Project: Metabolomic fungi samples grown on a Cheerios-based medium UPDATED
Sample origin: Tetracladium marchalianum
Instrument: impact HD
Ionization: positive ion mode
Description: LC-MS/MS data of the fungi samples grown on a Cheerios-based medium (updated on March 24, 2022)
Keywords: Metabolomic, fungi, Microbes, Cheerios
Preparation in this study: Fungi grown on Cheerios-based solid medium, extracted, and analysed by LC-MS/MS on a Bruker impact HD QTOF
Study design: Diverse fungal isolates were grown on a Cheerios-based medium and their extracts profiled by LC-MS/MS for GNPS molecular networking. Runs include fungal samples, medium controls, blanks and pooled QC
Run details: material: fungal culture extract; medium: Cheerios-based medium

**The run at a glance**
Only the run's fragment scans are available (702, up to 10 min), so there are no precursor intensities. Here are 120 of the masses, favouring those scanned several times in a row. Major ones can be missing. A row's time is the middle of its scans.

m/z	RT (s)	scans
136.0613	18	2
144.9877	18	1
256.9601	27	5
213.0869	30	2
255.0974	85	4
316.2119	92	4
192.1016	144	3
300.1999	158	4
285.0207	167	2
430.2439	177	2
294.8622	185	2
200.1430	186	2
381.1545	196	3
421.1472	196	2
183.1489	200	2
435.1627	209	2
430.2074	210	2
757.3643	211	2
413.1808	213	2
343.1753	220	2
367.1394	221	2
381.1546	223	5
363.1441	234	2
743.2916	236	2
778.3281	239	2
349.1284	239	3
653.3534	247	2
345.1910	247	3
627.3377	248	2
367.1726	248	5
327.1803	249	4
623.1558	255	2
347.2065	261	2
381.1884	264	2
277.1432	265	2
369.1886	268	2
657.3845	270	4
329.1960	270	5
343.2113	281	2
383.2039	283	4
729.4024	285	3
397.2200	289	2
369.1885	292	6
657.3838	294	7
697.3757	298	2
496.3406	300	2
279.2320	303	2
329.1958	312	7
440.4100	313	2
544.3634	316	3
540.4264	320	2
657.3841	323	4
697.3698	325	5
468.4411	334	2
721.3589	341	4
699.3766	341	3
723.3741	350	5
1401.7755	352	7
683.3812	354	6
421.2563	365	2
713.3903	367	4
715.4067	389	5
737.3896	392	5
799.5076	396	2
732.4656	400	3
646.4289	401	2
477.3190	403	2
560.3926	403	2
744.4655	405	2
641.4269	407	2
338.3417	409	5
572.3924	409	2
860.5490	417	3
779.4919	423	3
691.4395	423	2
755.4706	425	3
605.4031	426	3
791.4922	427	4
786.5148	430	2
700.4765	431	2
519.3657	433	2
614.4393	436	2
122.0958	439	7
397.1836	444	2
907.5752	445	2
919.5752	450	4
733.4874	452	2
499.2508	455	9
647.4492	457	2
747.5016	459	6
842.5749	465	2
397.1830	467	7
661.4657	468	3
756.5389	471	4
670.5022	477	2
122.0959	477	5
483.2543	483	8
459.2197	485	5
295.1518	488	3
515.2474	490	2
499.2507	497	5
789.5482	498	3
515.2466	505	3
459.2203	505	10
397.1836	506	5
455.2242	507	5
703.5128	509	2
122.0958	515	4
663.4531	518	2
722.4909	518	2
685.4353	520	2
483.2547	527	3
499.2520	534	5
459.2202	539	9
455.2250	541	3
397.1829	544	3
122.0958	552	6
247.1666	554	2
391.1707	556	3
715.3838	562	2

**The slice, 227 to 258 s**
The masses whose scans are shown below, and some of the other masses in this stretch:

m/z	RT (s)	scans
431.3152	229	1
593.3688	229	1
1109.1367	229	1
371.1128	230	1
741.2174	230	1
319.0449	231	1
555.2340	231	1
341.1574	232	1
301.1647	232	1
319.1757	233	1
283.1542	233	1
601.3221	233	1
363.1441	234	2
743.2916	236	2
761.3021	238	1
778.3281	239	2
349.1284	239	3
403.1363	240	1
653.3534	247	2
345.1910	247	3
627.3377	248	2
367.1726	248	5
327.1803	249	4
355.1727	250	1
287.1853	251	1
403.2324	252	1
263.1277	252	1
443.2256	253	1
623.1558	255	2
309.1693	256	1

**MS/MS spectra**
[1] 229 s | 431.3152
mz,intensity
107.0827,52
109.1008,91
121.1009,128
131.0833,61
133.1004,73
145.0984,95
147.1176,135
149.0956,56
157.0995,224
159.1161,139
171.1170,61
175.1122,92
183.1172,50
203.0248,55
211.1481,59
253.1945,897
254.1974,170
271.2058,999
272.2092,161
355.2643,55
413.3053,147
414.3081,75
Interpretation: Ion formula C27H43O4+; adduct and structure open. Class: Steroids and steroid derivatives. May be an in-source fragment.
Assigned peaks:
m/z 109.1008 C8H13+
m/z 121.1009 C9H13+
m/z 133.1004 C10H13+
m/z 149.0956 C10H13O+
m/z 159.1161 C12H15+
m/z 171.1170 C13H15+
m/z 175.1122 C12H15O+
m/z 183.1172 C14H15+
m/z 211.1481 C16H19+
m/z 253.1945 C19H25+
m/z 271.2058 C19H27O+
m/z 413.3053 C27H41O3+ loss of H2O

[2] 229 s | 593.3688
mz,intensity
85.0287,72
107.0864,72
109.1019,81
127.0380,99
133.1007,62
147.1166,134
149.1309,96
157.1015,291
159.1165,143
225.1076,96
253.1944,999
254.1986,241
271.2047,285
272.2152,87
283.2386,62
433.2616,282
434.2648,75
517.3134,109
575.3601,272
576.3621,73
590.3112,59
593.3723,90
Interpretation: C33H53O9+; most likely C33H52O9 as [M+H]+. No structure assigned. Class: Steroids and steroid derivatives.
Assigned peaks:
m/z 85.0287 C4H5O2+
m/z 109.1019 C8H13+
m/z 127.0380 C6H7O3+
m/z 133.1007 C10H13+
m/z 147.1166 C11H15+
m/z 157.1015 C12H13+
m/z 159.1165 C12H15+
m/z 253.1944 C19H25+
m/z 271.2047 C19H27O+
m/z 517.3134 C30H45O7+ loss of C3H8O2
m/z 593.3723 precursor

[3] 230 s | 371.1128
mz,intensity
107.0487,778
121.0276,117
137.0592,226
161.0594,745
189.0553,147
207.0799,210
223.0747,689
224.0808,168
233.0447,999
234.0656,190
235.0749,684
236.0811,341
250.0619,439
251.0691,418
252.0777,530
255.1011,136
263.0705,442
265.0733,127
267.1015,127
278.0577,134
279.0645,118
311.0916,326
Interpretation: Level 2: methyl 3-(4-hydroxyphenyl)-2-[(4-hydroxyphenyl)methyl]-4-methoxy-5-oxofuran-2-carboxylate | C20H18O7 | [M+H]+ | COC(=O)C1(Cc2ccc(O)cc2)OC(=O)C(OC)=C1c1ccc(O)cc1. Class: Fatty Acyls.
Assigned peaks:
m/z 107.0487 C7H7O+ hydroxybenzyl
m/z 121.0276 C7H5O2+
m/z 161.0594 C10H9O2+
m/z 207.0799 C15H11O+
m/z 223.0747 C15H11O2+
m/z 233.0447 C12H9O5+
m/z 235.0749 C16H11O2+
m/z 250.0619 C16H10O3+•
m/z 251.0691 C16H11O3+
m/z 252.0777 C16H12O3+•
m/z 255.1011 C16H15O3+
m/z 263.0705 C17H11O3+
m/z 267.1015 C17H15O3+
m/z 278.0577 C17H10O4+•
m/z 279.0645 C17H11O4+ loss of C3H8O3
m/z 311.0916 C18H15O5+ (*C1(Cc2ccc(O)cc2)OC(=O)C(OC)=C1c1ccc(O)cc1)

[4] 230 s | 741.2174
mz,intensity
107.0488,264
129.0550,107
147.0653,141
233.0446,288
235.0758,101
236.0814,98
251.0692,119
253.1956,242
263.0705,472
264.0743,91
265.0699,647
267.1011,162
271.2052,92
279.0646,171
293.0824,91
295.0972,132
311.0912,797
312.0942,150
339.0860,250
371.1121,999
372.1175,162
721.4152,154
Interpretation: Comes out with scan 3, and together they fit one molecule, C20H18O7, as [M+H]+ there and [2M+H]+ here. So this ion is probably C40H37O14+.
Assigned peaks:
m/z 107.0488 C7H7O+
m/z 129.0550 C6H9O3+
m/z 147.0653 C6H11O4+
m/z 233.0446 C12H9O5+
m/z 235.0758 C16H11O2+
m/z 251.0692 C16H11O3+
m/z 253.1956 C19H25+
m/z 263.0705 C17H11O3+
m/z 265.0699 C13H13O6+
m/z 267.1011 C17H15O3+
m/z 279.0646 C17H11O4+
m/z 295.0972 C18H15O4+
m/z 311.0912 C18H15O5+
m/z 339.0860 C19H15O6+
m/z 371.1121 C20H19O7+

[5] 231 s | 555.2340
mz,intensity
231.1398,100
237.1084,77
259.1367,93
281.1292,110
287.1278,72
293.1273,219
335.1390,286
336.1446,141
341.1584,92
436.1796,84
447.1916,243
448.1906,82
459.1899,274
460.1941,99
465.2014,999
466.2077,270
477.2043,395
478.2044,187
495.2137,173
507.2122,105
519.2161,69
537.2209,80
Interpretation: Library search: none. Ranked ion formulas (unconfirmed): C30H39N2O4S2+ 0.14. Neutral losses: C2H4O2 to 495.2137.

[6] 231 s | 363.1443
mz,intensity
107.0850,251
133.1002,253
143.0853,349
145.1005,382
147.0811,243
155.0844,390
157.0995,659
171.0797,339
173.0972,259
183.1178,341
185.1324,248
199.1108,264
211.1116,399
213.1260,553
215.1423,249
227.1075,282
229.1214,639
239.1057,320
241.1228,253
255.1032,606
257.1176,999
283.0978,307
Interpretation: C19H23O7+; most likely C19H22O7 as [M+H]+. No structure assigned.
Assigned peaks:
m/z 107.0850 C8H11+
m/z 133.1002 C10H13+
m/z 143.0853 C11H11+
m/z 145.1005 C11H13+
m/z 147.0811 C10H11O+
m/z 155.0844 C12H11+
m/z 171.0797 C12H11O+
m/z 185.1324 C14H17+
m/z 199.1108 C14H15O+
m/z 211.1116 C15H15O+
m/z 213.1260 C15H17O+
m/z 215.1423 C15H19O+
m/z 229.1214 C15H17O2+
m/z 239.1057 C16H15O2+
m/z 241.1228 C16H17O2+
m/z 257.1176 C16H17O3+

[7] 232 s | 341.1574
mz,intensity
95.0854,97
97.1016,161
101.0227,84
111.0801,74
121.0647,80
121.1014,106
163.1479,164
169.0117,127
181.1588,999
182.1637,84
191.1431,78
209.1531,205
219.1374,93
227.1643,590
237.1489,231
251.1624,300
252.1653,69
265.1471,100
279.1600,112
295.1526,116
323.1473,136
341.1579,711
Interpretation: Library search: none. Ranked ion formulas (unconfirmed): C15H26NaO7+ 0.36. Neutral losses: H2O to 323.1473. By mass alone: 163.1479 C12H19+, 121.1014 C9H13+, 121.0647 C8H9O+, 101.0227 C4H5O3+, 97.1016 C7H13+, 95.0854 C7H11+.

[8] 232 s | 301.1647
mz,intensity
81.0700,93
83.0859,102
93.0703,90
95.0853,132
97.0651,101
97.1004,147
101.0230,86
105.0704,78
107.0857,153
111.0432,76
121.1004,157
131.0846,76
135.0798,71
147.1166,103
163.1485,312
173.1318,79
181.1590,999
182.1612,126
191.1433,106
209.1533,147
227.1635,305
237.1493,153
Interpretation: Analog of 2-[(1S)-1-carboxyundecyl]-5-oxotetrahydrofuran-2-carboxylic acid (CCCCCCCCCCC(C(=O)O)C1(C(=O)O)CCC(=O)O1); mass difference -28.0313, -C2H4. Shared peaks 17, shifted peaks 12. Ion C15H25O6+, neutral C15H24O6. The link is tentative.
Assigned peaks:
m/z 81.0700 C6H9+
m/z 83.0859 C6H11+
m/z 93.0703 C7H9+
m/z 95.0853 C7H11+
m/z 97.0651 C6H9O+
m/z 101.0230 C4H5O3+
m/z 105.0704 C8H9+
m/z 107.0857 C8H11+
m/z 121.1004 C9H13+
m/z 131.0846 C10H11+
m/z 135.0798 C9H11O+
m/z 163.1485 C12H19+
m/z 173.1318 C13H17+
m/z 181.1590 C12H21O+
m/z 191.1433 C13H19O+
m/z 209.1533 C13H21O2+ loss of C2H4O4
m/z 227.1635 C13H23O3+ loss of C2H2O3

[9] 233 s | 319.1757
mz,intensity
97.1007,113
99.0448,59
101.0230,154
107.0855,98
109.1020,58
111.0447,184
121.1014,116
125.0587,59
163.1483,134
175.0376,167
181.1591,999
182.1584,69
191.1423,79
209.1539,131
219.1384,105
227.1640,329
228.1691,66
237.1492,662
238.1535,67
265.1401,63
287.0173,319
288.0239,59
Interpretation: C15H27O7+; most likely C15H26O7 as [M+H]+. No structure assigned.
Assigned peaks:
m/z 97.1007 C7H13+
m/z 101.0230 C4H5O3+
m/z 107.0855 C8H11+
m/z 111.0447 C6H7O2+
m/z 121.1014 C9H13+
m/z 125.0587 C7H9O2+
m/z 163.1483 C12H19+
m/z 175.0376 C10H7O3+
m/z 181.1591 C12H21O+
m/z 191.1423 C13H19O+
m/z 209.1539 C13H21O2+
m/z 219.1384 C14H19O2+
m/z 227.1640 C13H23O3+ loss of C2H4O4
m/z 237.1492 C14H21O3+
Candidates for C15H26O7 [M+H]+, with the chance of each:
5-hydroxy-4-propylnonane-3,4,5-tricarboxylic acid, CCCC(C(=O)O)C(O)(C(=O)O)C(CCC)(CCC)C(=O)O 0.20
CC(C)C(C(=O)O)C(O)(C(=O)O)C(C(=O)O)(C(C)C)C(C)C 0.05
other 0.75

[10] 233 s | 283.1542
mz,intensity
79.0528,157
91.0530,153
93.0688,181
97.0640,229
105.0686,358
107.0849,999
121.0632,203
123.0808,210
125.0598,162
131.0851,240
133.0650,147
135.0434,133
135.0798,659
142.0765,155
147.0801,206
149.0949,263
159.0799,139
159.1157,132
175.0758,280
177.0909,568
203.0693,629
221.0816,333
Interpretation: C15H23O5+; most likely C15H22O5 as [M+H]+. No structure assigned.
Assigned peaks:
m/z 91.0530 C7H7+
m/z 93.0688 C7H9+
m/z 97.0640 C6H9O+
m/z 107.0849 C8H11+
m/z 123.0808 C8H11O+
m/z 125.0598 C7H9O2+
m/z 131.0851 C10H11+
m/z 133.0650 C9H9O+
m/z 135.0434 C8H7O2+
m/z 135.0798 C9H11O+
m/z 142.0765 C11H10+•
m/z 147.0801 C10H11O+
m/z 149.0949 C10H13O+
m/z 159.1157 C12H15+
m/z 177.0909 C11H13O2+
m/z 203.0693 C12H11O3+

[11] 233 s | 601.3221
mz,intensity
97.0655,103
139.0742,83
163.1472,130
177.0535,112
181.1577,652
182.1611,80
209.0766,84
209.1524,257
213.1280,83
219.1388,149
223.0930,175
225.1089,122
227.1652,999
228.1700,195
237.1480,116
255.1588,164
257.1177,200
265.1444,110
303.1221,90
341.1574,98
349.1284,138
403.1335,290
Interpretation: Ion formula probably C30H49O12+. This ion alone may not settle the call.

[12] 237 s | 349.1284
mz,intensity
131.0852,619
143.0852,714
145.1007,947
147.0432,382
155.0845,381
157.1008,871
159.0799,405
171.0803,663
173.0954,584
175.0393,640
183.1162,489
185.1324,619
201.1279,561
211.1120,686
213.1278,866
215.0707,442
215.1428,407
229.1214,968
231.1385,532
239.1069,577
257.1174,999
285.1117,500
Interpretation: C18H21O7+; most likely C18H20O7 as [M+H]+. No structure assigned.
Assigned peaks:
m/z 131.0852 C10H11+
m/z 143.0852 C11H11+
m/z 145.1007 C11H13+
m/z 147.0432 C9H7O2+
m/z 155.0845 C12H11+
m/z 157.1008 C12H13+
m/z 159.0799 C11H11O+
m/z 171.0803 C12H11O+
m/z 173.0954 C12H13O+
m/z 175.0393 C10H7O3+
m/z 183.1162 C14H15+
m/z 185.1324 C14H17+
m/z 201.1279 C14H17O+
m/z 211.1120 C15H15O+
m/z 213.1278 C15H17O+
m/z 215.0707 C13H11O3+
m/z 215.1428 C15H19O+
m/z 229.1214 C15H17O2+
m/z 231.1385 C15H19O2+
m/z 239.1069 C16H15O2+
m/z 257.1174 C16H17O3+ loss of C2H4O4
m/z 285.1117 C17H17O4+ loss of CH2O2 + H2O

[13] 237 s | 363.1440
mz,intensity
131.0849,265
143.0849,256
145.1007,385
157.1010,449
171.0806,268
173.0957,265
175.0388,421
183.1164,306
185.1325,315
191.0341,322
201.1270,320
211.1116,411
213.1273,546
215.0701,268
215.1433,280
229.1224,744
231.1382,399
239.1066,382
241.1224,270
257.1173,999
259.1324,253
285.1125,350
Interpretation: C19H23O7+; most likely C19H22O7 as [M+H]+. No structure assigned.
Assigned peaks:
m/z 131.0849 C10H11+
m/z 143.0849 C11H11+
m/z 145.1007 C11H13+
m/z 157.1010 C12H13+
m/z 171.0806 C12H11O+
m/z 173.0957 C12H13O+
m/z 175.0388 C10H7O3+
m/z 183.1164 C14H15+
m/z 185.1325 C14H17+
m/z 191.0341 C10H7O4+
m/z 201.1270 C14H17O+
m/z 211.1116 C15H15O+
m/z 213.1273 C15H17O+
m/z 215.0701 C13H11O3+
m/z 215.1433 C15H19O+
m/z 229.1224 C15H17O2+
m/z 231.1382 C15H19O2+
m/z 239.1066 C16H15O2+
m/z 241.1224 C16H17O2+
m/z 257.1173 C16H17O3+
m/z 259.1324 C16H19O3+
m/z 285.1125 C17H17O4+ loss of C2H6O3

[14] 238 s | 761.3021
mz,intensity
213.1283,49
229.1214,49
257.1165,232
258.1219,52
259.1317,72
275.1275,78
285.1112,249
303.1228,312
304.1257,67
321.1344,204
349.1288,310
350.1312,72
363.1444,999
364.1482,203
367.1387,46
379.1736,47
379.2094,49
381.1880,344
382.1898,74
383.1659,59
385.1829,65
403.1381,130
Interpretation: Ion formula probably C38H49O16+.
Assigned peaks:
m/z 229.1214 C15H17O2+
m/z 257.1165 C16H17O3+
m/z 259.1317 C16H19O3+
m/z 275.1275 C16H19O4+
m/z 285.1112 C17H17O4+
m/z 303.1228 C17H19O5+
m/z 349.1288 C18H21O7+
m/z 363.1444 C19H23O7+
m/z 367.1387 C18H23O8+
m/z 379.1736 C20H27O7+
m/z 379.2094 C21H31O6+
m/z 381.1880 C20H29O7+
m/z 385.1829 C19H29O8+
m/z 403.1381 C21H23O8+

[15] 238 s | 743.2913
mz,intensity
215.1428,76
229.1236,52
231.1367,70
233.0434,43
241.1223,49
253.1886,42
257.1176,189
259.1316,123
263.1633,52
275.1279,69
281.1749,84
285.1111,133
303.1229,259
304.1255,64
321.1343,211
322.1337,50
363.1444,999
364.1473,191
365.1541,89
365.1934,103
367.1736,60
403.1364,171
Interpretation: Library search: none. Ranked ion formulas (unconfirmed): C33H52NaO15S+ 0.22.

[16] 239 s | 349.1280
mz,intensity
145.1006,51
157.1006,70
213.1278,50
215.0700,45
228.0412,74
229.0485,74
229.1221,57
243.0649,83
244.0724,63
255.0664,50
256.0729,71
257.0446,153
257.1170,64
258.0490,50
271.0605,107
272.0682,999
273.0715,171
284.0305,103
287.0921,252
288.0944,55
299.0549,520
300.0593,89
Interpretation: C18H21O7+; most likely C18H20O7 as [M+H]+. No structure assigned.
Assigned peaks:
m/z 145.1006 C11H13+
m/z 157.1006 C12H13+
m/z 213.1278 C15H17O+
m/z 215.0700 C13H11O3+
m/z 229.0485 C13H9O4+
m/z 229.1221 C15H17O2+
m/z 243.0649 C14H11O4+
m/z 257.1170 C16H17O3+ loss of C2H4O4
m/z 271.0605 C15H11O5+
m/z 272.0682 C15H12O5+•
m/z 287.0921 C16H15O5+ loss of C2H6O2

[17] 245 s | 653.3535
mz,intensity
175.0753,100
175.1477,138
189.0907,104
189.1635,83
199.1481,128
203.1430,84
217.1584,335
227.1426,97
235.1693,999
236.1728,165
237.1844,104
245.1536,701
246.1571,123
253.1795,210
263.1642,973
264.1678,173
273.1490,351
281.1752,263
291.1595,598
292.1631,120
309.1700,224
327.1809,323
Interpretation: Ion formula C34H53O12+; adduct and structure open.
Assigned peaks:
m/z 175.0753 C11H11O2+
m/z 175.1477 C13H19+
m/z 189.0907 C12H13O2+
m/z 189.1635 C14H21+
m/z 199.1481 C15H19+
m/z 203.1430 C14H19O+
m/z 217.1584 C15H21O+
m/z 227.1426 C16H19O+
m/z 235.1693 C15H23O2+
m/z 237.1844 C15H25O2+
m/z 245.1536 C16H21O2+
m/z 253.1795 C15H25O3+
m/z 263.1642 C16H23O3+
m/z 273.1490 C17H21O3+
m/z 281.1752 C16H25O4+
m/z 291.1595 C17H23O4+
m/z 309.1700 C17H25O5+
m/z 327.1809 C17H27O6+

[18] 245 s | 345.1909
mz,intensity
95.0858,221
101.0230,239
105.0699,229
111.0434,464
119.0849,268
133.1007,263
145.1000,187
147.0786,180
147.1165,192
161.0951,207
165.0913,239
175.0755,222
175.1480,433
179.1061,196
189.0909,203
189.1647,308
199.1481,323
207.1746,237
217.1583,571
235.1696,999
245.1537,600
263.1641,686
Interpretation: C17H29O7+; most likely C17H28O7 as [M+H]+. No structure assigned.
Assigned peaks:
m/z 95.0858 C7H11+
m/z 101.0230 C4H5O3+
m/z 105.0699 C8H9+
m/z 111.0434 C6H7O2+
m/z 119.0849 C9H11+
m/z 133.1007 C10H13+
m/z 145.1000 C11H13+
m/z 147.1165 C11H15+
m/z 161.0951 C11H13O+
m/z 165.0913 C10H13O2+
m/z 175.0755 C11H11O2+
m/z 175.1480 C13H19+
m/z 179.1061 C11H15O2+
m/z 189.0909 C12H13O2+
m/z 199.1481 C15H19+
m/z 207.1746 C14H23O+
m/z 217.1583 C15H21O+
m/z 235.1696 C15H23O2+
m/z 245.1537 C16H21O2+
m/z 263.1641 C16H23O3+
Candidates for C17H28O7 [M+H]+, with the chance of each:
3-hydroxytetradec-13-ene-1,3,4-tricarboxylic acid, C=CCCCCCCCCC(C(=O)O)C(O)(CCC(=O)O)C(=O)O 0.07
O=C1CCC(C(=O)O)(C(CCCCCCCCCCO)C(=O)O)O1 0.06
O=C(O)CCCCCCCCCCC(=O)CC(CC(=O)O)C(=O)O (in silico) 0.03
other 0.84

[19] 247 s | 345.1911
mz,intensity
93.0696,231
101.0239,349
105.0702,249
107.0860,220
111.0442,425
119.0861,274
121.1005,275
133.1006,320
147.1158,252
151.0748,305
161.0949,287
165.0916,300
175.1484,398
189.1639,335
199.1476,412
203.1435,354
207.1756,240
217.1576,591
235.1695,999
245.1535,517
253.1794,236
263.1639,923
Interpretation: C17H29O7+; most likely C17H28O7 as [M+H]+. No structure assigned.
Assigned peaks:
m/z 93.0696 C7H9+
m/z 101.0239 C4H5O3+
m/z 105.0702 C8H9+
m/z 107.0860 C8H11+
m/z 111.0442 C6H7O2+
m/z 119.0861 C9H11+
m/z 121.1005 C9H13+
m/z 133.1006 C10H13+
m/z 147.1158 C11H15+
m/z 151.0748 C9H11O2+
m/z 161.0949 C11H13O+
m/z 175.1484 C13H19+
m/z 189.1639 C14H21+
m/z 199.1476 C15H19+
m/z 203.1435 C14H19O+
m/z 217.1576 C15H21O+
m/z 235.1695 C15H23O2+
m/z 245.1535 C16H21O2+
m/z 253.1794 C15H25O3+ loss of C2H4O4
m/z 263.1639 C16H23O3+
Candidates for C17H28O7 [M+H]+, with the chance of each:
3-hydroxytetradec-13-ene-1,3,4-tricarboxylic acid, C=CCCCCCCCCC(C(=O)O)C(O)(CCC(=O)O)C(=O)O 0.07
O=C1CCC(C(=O)O)(C(CCCCCCCCCCO)C(=O)O)O1 0.06
O=C(O)CCCCCCCCCCC(=O)CC(CC(=O)O)C(=O)O (in silico) 0.03
other 0.84

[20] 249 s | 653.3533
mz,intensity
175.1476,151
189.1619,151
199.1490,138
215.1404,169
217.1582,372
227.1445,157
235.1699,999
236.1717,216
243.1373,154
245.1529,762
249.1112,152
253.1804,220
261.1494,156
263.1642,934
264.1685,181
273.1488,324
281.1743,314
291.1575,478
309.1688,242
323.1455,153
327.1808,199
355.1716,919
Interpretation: Ion formula C34H53O12+; adduct and structure open.
Assigned peaks:
m/z 175.1476 C13H19+
m/z 217.1582 C15H21O+
m/z 235.1699 C15H23O2+
m/z 243.1373 C16H19O2+
m/z 245.1529 C16H21O2+
m/z 249.1112 C14H17O4+
m/z 253.1804 C15H25O3+
m/z 263.1642 C16H23O3+
m/z 273.1488 C17H21O3+
m/z 281.1743 C16H25O4+
m/z 291.1575 C17H23O4+
m/z 309.1688 C17H25O5+
m/z 327.1808 C17H27O6+

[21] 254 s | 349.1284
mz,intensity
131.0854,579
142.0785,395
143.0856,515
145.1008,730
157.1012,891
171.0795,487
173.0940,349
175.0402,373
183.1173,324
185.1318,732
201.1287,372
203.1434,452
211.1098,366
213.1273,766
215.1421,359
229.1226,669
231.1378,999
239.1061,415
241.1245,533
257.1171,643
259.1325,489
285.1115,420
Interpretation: C18H21O7+; most likely C18H20O7 as [M+H]+. No structure assigned.
Assigned peaks:
m/z 131.0854 C10H11+
m/z 143.0856 C11H11+
m/z 145.1008 C11H13+
m/z 157.1012 C12H13+
m/z 171.0795 C12H11O+
m/z 183.1173 C14H15+
m/z 185.1318 C14H17+
m/z 203.1434 C14H19O+
m/z 213.1273 C15H17O+
m/z 215.1421 C15H19O+
m/z 229.1226 C15H17O2+
m/z 231.1378 C15H19O2+
m/z 239.1061 C16H15O2+
m/z 257.1171 C16H17O3+ loss of C2H4O4
m/z 259.1325 C16H19O3+ loss of C2H2O4
m/z 285.1115 C17H17O4+ loss of CH2O2 + H2O

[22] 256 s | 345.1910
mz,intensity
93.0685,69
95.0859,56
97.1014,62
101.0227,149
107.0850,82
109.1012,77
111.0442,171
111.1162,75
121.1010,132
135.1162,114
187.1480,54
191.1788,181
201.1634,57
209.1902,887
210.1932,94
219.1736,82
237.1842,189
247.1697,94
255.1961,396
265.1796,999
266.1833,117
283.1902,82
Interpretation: C17H29O7+; most likely C17H28O7 as [M+H]+. No structure assigned.
Assigned peaks:
m/z 95.0859 C7H11+
m/z 97.1014 C7H13+
m/z 101.0227 C4H5O3+
m/z 107.0850 C8H11+
m/z 109.1012 C8H13+
m/z 111.0442 C6H7O2+
m/z 111.1162 C8H15+
m/z 121.1010 C9H13+
m/z 135.1162 C10H15+
m/z 187.1480 C14H19+
m/z 191.1788 C14H23+
m/z 201.1634 C15H21+
m/z 209.1902 C14H25O+
m/z 219.1736 C15H23O+
m/z 237.1842 C15H25O2+
m/z 247.1697 C16H23O2+
m/z 255.1961 C15H27O3+ loss of C2H2O4
m/z 265.1796 C16H25O3+ loss of CH4O4
m/z 283.1902 C16H27O4+ loss of CH2O3
Candidates for C17H28O7 [M+H]+, with the chance of each:
CCCCCCCCCCC(C(=O)O)C1(CC(=O)O)COC(=O)O1 (in silico) 0.13
O=C1CCC(C(=O)O)(C(CCCCCCCCCCO)C(=O)O)O1 0.04
other 0.83

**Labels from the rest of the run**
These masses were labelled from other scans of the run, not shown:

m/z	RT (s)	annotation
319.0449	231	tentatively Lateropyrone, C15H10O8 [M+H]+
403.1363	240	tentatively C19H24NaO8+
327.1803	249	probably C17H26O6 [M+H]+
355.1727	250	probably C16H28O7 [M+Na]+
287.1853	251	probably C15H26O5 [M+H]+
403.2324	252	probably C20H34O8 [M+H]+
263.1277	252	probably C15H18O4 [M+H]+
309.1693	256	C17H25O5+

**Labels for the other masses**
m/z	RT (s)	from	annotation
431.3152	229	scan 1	C27H43O4+
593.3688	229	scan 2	probably C33H52O9 [M+H]+
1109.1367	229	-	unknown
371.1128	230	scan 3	putatively methyl 3-(4-hydroxyphenyl)-2-[(4-hydroxyphenyl)methyl]-4-methoxy-5-oxofuran-2-carboxylate, C20H18O7 [M+H]+
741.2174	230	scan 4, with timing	probably [2M+H]+ of the molecule that gives 371.1128 (C20H18O7)
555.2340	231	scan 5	unknown
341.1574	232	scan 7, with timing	probably [M+Na]+ of the molecule that gives 319.1757 (C15H26O7)
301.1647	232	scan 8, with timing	probably [M+H-H2O]+ of the molecule that gives 319.1757 (C15H26O7)
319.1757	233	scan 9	probably C15H26O7 [M+H]+
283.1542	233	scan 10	probably C15H22O5 [M+H]+
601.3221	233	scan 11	tentatively C30H49O12+
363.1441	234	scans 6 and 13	probably C19H22O7 [M+H]+
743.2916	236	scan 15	unknown
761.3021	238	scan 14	tentatively C38H49O16+
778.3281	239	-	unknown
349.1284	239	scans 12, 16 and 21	probably C18H20O7 [M+H]+
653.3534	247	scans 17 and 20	C34H53O12+
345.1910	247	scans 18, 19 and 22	probably C17H28O7 [M+H]+
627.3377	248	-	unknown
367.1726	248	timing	probably [M+Na]+ of the molecule that gives 345.1910 (C17H28O7)
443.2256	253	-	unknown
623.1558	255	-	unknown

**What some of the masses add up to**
- At 230 s, 2 masses probably come from one molecule, putatively methyl 3-(4-hydroxyphenyl)-2-[(4-hydroxyphenyl)methyl]-4-methoxy-5-oxofuran-2-carboxylate (C20H18O7): 371.1128 [M+H]+ and 741.2174 [2M+H]+.
- At 233 s, 3 masses probably come from one molecule, C15H26O7: 319.1757 [M+H]+, 341.1574 [M+Na]+ and 301.1647 [M+H-H2O]+.
- At 247 s, 2 masses probably come from one molecule, C17H28O7: 345.1910 [M+H]+ and 367.1726 [M+Na]+.